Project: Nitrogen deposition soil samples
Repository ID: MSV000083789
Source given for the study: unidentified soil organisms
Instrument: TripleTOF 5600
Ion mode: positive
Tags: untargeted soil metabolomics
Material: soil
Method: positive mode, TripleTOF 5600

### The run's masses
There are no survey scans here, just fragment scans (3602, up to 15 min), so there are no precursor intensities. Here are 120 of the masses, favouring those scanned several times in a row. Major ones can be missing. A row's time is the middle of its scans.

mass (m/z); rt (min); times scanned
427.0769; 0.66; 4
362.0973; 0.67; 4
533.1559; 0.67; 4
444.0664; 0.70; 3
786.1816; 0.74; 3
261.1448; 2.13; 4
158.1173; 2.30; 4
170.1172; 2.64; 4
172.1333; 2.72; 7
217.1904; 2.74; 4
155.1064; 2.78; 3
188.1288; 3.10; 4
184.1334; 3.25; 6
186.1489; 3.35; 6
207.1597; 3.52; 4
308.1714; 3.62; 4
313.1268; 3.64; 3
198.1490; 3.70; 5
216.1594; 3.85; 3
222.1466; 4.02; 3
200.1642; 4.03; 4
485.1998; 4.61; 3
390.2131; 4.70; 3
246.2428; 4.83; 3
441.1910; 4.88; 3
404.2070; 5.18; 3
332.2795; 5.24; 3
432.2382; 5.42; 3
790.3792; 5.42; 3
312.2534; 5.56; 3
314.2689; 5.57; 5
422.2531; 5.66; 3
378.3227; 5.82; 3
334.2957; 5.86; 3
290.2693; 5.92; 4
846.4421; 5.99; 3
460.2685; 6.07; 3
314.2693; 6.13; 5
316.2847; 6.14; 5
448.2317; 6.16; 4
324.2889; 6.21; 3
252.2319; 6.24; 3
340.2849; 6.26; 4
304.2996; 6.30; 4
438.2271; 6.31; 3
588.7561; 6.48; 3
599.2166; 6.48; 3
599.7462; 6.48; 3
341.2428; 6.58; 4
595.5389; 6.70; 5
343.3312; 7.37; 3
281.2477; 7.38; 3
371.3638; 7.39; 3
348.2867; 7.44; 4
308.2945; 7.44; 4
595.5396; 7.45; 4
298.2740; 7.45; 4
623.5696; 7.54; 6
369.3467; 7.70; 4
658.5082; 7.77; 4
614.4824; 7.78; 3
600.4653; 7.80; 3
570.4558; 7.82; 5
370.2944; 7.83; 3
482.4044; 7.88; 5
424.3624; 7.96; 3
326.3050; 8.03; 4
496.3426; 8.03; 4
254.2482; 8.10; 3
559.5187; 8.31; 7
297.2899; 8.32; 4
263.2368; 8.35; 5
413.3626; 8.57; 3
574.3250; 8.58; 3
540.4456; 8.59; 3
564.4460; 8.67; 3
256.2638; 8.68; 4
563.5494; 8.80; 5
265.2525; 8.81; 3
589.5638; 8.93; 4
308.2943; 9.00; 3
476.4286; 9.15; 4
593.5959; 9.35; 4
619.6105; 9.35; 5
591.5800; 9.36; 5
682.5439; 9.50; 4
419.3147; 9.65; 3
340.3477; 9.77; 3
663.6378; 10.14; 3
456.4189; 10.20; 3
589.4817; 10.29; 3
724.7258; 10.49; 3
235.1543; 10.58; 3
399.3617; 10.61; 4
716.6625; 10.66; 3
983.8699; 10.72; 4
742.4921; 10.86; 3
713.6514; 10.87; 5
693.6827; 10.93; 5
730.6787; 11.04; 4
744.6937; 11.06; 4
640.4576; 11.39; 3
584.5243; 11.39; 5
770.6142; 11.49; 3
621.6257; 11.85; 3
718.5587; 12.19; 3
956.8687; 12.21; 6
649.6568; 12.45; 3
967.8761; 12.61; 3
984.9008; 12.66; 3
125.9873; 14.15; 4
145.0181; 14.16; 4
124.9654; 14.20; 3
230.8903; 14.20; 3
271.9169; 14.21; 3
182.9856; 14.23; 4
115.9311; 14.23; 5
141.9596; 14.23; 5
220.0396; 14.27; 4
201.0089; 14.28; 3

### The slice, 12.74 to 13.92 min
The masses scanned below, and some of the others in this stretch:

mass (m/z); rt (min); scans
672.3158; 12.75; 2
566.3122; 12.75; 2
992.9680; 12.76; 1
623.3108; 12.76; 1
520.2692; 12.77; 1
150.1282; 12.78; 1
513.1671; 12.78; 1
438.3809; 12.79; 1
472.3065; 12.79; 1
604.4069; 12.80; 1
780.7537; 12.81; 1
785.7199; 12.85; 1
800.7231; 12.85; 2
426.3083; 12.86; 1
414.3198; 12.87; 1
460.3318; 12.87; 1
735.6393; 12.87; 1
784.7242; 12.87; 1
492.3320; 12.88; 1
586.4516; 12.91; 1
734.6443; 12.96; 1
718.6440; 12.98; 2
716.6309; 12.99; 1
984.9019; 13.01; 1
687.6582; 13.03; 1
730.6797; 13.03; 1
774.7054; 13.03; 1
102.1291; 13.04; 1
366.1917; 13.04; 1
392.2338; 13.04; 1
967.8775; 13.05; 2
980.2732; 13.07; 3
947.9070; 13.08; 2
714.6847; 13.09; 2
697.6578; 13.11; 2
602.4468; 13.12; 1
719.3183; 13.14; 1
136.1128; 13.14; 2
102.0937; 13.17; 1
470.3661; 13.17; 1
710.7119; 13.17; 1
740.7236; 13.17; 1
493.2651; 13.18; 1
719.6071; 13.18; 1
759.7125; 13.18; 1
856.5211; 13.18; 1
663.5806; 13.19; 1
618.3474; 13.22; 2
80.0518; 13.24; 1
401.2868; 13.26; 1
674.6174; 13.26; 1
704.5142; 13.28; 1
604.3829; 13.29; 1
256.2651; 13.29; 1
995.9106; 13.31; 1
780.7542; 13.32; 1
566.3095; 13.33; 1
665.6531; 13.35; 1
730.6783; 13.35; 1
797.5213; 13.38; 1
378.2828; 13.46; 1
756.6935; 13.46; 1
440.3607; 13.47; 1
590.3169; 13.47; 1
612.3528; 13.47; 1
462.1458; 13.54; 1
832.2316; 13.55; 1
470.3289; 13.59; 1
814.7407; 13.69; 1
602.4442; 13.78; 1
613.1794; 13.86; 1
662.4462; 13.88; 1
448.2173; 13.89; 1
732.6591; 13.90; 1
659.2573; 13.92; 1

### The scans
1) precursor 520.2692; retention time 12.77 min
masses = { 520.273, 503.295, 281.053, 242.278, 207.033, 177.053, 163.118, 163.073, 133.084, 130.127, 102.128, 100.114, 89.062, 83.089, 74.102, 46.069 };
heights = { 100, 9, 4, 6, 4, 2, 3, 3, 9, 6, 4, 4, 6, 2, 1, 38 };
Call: By mass alone: 102.128 C6H16N+, 100.114 C6H14N+.

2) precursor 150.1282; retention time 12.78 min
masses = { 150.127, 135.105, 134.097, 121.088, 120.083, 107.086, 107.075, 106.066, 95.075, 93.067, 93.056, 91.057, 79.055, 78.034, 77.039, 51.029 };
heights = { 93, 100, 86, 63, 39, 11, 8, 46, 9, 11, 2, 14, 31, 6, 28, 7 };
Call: Composition C10H16N+; not identified further.
Peak assignments:
77.039 = C6H5+ (C4H11N lost)
78.034 = C5H4N+ (C5H12 lost)
79.055 = C6H7+ (C4H9N lost)
106.066 = C7H8N+ (C3H8 lost)
107.086 = C8H11+ (C2H5N lost)
134.097 = C9H12N+ (CH4 lost)
150.127 = C10H16N+ (precursor)

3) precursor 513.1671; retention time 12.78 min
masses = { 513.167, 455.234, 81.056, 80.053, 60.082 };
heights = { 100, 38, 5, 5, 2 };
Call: Tentative composition C29H30KO6+. Another ion of the same compound would help confirm this.

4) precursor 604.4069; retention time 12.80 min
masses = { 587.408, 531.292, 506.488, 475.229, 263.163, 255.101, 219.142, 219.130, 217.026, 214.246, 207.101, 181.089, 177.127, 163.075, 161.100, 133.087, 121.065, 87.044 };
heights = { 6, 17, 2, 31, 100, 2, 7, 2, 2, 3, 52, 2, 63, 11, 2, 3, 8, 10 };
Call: Tentative composition C32H54N5O6+. This spectrum alone may not be enough to confirm it.
Peak assignments:
87.044 = C4H7O2+
121.065 = C8H9O+
163.075 = C10H11O2+
177.127 = C12H17O+
207.101 = C12H15O3+
263.163 = C16H23O3+

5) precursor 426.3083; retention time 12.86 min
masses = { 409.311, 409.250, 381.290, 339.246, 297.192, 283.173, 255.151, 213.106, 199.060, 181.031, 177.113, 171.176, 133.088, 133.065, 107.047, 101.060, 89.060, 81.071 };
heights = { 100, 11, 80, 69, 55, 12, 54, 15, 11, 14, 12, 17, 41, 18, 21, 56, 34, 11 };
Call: Neutral losses: CH3NO to 381.290. By mass alone: 171.176 C11H23O+, 89.060 C4H9O2+, 81.071 C6H9+. Often a marker: 89.060 (polyethylene glycol unit); isomers are possible.

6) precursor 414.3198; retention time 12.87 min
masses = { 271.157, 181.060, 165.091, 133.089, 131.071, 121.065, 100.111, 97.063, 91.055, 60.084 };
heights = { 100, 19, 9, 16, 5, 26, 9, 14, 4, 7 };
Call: Likely formula C23H40O5 ([M+NH4]+, ion C23H44NO5+).
Peak assignments:
91.055 = C7H7+
97.063 = C6H9O+
121.065 = C8H9O+
131.071 = C6H11O3+
165.091 = C10H13O2+
271.157 = C14H23O5+
Possible structures for C23H40O5 [M+NH4]+ (probability):
CCCCCCC(C)(C)c1ccc(OCCOCCOCCOCCO)cc1: 0.18
other: 0.82

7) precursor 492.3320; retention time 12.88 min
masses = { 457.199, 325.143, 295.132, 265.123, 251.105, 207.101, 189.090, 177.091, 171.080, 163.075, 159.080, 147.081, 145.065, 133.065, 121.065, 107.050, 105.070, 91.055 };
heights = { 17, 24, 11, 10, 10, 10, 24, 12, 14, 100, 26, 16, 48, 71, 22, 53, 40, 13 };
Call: Candidate ion formulas, none certain: C28H46NO6+ 0.45. By mass alone: 105.070 C8H9+.

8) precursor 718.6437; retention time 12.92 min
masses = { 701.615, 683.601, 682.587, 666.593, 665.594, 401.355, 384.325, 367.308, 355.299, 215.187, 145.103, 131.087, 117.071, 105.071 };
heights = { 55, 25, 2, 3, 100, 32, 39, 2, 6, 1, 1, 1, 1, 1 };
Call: Likely formula C44H80N2O4 ([M+NH4]+, ion C44H84N3O4+).
Peak assignments:
401.355 = C26H45N2O+
665.594 = C44H77N2O2+ (2 H2O + NH3 lost)
701.615 = C44H81N2O4+ (NH3 lost)

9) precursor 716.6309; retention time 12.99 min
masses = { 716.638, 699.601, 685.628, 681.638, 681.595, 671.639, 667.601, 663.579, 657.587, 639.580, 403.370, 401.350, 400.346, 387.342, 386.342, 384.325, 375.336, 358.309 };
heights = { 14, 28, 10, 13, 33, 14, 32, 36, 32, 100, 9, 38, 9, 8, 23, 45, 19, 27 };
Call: Candidate ion formulas, none certain: C44H82N3O4+ 0.15. Neutral losses: NH3 to 699.601, H2O + NH3 to 681.595.

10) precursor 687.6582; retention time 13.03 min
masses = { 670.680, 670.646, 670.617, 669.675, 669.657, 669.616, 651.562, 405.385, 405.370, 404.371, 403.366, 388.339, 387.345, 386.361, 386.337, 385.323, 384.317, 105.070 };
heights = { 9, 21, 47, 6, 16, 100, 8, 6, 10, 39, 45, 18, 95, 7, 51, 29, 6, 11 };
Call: Tentative composition C41H87N2O5+. Another ion of the same compound would help confirm this.
Peak assignments:
105.070 = C8H9+
386.361 = C23H48NO3+
387.345 = C23H47O4+
388.339 = C22H46NO4+
404.371 = C23H50NO4+
669.657 = C41H85N2O4+ (H2O lost)

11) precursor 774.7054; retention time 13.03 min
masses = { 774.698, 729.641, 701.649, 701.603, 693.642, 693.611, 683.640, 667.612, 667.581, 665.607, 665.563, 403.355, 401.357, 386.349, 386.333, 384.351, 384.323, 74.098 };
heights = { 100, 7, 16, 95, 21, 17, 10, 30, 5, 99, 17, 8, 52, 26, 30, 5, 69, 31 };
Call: Neutral losses: C3H9NO2 to 683.640. By mass alone: 74.098 C4H12N+.

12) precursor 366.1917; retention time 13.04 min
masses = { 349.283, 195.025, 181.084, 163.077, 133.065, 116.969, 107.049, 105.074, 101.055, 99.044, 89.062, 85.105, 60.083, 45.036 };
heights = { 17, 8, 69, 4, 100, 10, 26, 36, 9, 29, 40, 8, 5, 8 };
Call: Tentative composition C19H28NO6+. Another ion of the same compound would help confirm this.

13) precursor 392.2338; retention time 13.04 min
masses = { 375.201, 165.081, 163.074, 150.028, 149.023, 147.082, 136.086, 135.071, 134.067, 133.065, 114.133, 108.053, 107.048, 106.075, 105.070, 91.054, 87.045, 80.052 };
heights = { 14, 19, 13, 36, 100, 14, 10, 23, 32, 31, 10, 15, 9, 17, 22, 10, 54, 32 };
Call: By mass alone: 105.070 C8H9+, 87.045 C4H7O2+.

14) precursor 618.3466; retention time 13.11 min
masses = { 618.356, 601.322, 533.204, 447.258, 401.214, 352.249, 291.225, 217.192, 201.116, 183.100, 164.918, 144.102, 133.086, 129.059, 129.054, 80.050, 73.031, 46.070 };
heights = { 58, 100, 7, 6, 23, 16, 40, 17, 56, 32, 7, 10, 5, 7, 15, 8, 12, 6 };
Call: Neutral losses: NH3 to 601.322. By mass alone: 80.050 C5H6N+.

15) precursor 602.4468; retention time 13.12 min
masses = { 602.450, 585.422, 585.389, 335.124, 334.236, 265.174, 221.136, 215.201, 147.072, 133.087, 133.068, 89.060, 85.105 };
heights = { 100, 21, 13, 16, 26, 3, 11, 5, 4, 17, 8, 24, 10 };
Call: Neutral losses: NH3 to 585.422. By mass alone: 89.060 C4H9O2+. Often a marker: 89.060 (polyethylene glycol unit); isomers are possible.

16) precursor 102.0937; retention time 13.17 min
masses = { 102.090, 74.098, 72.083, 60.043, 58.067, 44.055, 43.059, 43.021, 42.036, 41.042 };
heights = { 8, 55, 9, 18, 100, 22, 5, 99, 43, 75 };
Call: Neutral losses: CO to 74.098, C3H9N to 43.021.

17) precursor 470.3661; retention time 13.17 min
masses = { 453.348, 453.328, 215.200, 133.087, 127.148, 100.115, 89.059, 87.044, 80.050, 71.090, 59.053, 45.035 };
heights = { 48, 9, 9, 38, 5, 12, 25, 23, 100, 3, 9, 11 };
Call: By mass alone: 89.059 C4H9O2+, 87.044 C4H7O2+, 80.050 C5H6N+. Often a marker: 89.059 (polyethylene glycol unit); isomers are possible.

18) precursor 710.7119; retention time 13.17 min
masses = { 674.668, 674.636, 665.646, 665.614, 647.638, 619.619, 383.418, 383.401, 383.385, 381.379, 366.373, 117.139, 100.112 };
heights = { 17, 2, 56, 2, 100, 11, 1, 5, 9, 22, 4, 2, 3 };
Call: Candidate ion formulas, none certain: C49H92NO+ 0.17.

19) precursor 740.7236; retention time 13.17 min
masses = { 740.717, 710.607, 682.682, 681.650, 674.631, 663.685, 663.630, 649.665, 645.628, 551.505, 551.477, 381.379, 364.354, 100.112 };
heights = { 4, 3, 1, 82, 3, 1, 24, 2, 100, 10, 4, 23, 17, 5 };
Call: Candidate ion formulas, none certain: C50H94NO2+ 0.57. If right, neutral C50H90O2, [M+NH4]+. Under C50H94NO2+: assigned ions: 681.650 C47H85O2+, 645.628 C47H81+. Neutral losses: C3H9N to 681.650.

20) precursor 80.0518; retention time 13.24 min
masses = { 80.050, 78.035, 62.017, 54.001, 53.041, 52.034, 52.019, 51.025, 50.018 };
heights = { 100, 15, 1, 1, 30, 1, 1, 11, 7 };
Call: Composition C5H6N+; not identified further.

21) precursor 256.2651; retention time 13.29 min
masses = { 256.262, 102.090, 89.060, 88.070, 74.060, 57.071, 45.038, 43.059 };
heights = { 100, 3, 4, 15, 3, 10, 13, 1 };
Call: By mass alone: 74.060 C3H8NO+, 57.071 C4H9+.

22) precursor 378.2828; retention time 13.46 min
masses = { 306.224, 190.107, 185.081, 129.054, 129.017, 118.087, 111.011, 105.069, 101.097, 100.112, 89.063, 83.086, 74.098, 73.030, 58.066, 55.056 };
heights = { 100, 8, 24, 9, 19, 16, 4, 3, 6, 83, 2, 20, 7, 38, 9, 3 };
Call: By mass alone: 118.087 C5H12NO2+, 100.112 C6H14N+, 83.086 C6H11+, 73.030 C3H5O2+, 58.066 C3H8N+.

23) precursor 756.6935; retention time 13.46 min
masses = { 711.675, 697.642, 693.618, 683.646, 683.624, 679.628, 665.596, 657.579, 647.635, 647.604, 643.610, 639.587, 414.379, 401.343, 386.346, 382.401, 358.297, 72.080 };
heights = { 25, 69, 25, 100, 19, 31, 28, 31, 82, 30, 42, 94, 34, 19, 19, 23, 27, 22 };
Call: Neutral losses: CH3NO to 711.675. By mass alone: 72.080 C4H10N+.

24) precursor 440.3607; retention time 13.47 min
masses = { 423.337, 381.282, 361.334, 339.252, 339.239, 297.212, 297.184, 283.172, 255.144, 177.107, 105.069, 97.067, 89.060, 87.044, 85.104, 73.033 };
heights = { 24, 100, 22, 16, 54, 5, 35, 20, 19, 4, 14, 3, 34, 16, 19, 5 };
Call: Neutral losses: NH3 to 423.337. By mass alone: 89.060 C4H9O2+, 87.044 C4H7O2+. Often a marker: 89.060 (polyethylene glycol unit); isomers are possible.

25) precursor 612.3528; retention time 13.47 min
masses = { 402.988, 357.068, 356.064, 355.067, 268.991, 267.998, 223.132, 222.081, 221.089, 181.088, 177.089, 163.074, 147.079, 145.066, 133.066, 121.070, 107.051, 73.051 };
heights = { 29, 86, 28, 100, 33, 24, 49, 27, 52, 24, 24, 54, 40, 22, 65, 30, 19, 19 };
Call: No annotation.

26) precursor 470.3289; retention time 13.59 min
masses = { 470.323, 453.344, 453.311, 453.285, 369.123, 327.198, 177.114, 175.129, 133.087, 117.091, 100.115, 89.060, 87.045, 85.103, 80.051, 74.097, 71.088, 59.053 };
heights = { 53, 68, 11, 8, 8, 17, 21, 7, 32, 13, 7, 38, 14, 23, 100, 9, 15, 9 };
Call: By mass alone: 89.060 C4H9O2+, 87.045 C4H7O2+, 85.103 C6H13+, 80.051 C5H6N+, 74.097 C4H12N+. Often a marker: 89.060 (polyethylene glycol unit); isomers are possible.

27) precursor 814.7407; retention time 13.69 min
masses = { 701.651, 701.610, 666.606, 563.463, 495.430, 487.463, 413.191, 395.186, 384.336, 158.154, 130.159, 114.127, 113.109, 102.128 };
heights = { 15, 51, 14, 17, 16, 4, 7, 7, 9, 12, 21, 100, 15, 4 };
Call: By mass alone: 130.159 C8H20N+, 114.127 C7H16N+, 113.109 C6H13N2+.

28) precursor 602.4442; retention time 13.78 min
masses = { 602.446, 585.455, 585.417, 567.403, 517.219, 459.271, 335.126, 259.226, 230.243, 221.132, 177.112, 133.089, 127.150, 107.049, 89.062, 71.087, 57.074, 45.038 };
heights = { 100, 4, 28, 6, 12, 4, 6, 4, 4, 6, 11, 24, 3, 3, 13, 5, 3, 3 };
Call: Neutral losses: NH3 to 585.417. By mass alone: 127.150 C9H19+, 71.087 C5H11+.

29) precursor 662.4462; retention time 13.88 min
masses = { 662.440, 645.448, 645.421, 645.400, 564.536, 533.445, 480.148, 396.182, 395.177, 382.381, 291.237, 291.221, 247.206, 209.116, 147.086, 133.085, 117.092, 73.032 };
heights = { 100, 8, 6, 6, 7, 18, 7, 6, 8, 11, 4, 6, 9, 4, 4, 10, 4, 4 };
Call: Neutral losses: NH3 to 645.421.

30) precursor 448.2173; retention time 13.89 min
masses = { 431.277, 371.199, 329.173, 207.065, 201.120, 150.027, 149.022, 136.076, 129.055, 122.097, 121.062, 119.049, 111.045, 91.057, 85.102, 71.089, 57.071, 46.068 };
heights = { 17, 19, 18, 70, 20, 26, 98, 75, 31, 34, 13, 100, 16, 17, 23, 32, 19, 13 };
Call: By mass alone: 122.097 C8H12N+, 85.102 C6H13+, 57.071 C4H9+.

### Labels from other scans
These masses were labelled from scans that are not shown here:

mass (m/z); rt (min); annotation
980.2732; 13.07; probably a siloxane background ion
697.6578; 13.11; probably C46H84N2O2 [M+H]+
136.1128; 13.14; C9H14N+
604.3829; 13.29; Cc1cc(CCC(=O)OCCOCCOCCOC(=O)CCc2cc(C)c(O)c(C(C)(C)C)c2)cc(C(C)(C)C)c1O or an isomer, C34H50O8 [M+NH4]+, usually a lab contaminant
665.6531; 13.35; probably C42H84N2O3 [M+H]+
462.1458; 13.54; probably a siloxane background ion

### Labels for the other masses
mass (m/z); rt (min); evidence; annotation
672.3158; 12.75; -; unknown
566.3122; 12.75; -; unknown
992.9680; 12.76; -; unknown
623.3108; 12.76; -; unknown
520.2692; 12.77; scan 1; unknown
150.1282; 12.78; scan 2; C10H16N+
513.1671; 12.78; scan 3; tentatively C29H30KO6+
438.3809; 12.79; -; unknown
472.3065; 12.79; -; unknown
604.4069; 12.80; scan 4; tentatively C32H54N5O6+
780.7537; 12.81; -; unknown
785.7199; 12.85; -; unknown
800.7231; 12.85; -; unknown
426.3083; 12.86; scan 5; unknown
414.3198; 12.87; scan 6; probably C23H40O5 [M+NH4]+
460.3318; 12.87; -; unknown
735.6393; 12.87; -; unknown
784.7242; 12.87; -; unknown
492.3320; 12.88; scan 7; unknown
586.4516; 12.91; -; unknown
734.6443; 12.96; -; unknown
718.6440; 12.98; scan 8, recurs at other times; probably C44H80N2O4 [M+NH4]+ (perhaps background, or a peak's tail)
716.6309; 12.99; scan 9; unknown
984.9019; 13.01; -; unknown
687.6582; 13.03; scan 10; tentatively C41H87N2O5+
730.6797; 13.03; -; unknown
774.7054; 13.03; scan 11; unknown
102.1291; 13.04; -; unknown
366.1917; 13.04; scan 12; tentatively C19H28NO6+
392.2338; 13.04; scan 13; unknown
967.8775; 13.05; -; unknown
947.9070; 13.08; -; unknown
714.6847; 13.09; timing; probably [M+NH4]+ of the molecule that gives 697.6578 (C46H84N2O2)
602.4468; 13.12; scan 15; unknown
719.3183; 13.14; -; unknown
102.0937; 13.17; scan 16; unknown
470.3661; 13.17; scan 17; unknown
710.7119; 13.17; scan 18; unknown
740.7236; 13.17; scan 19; unknown
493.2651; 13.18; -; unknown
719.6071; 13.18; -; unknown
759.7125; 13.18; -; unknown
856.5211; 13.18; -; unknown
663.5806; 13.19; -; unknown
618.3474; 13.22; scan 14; unknown
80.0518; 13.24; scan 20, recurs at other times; probably C5H6N+ (perhaps background, or a peak's tail)
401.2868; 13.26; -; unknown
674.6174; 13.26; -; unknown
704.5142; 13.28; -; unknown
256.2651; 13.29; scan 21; unknown
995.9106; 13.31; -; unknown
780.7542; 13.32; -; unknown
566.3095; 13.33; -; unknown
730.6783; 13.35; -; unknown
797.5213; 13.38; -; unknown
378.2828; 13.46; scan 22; unknown
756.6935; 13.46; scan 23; unknown
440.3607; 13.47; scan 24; unknown
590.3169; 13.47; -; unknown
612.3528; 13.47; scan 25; unknown
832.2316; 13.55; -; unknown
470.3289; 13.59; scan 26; unknown
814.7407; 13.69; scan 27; unknown
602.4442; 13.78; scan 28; unknown
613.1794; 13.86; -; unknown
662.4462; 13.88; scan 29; unknown
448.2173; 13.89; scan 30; unknown
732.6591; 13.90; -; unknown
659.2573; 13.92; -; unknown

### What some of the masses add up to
- At 13.11 min, 2 masses probably come from one molecule, C46H84N2O2: 697.6578 [M+H]+ and 714.6847 [M+NH4]+.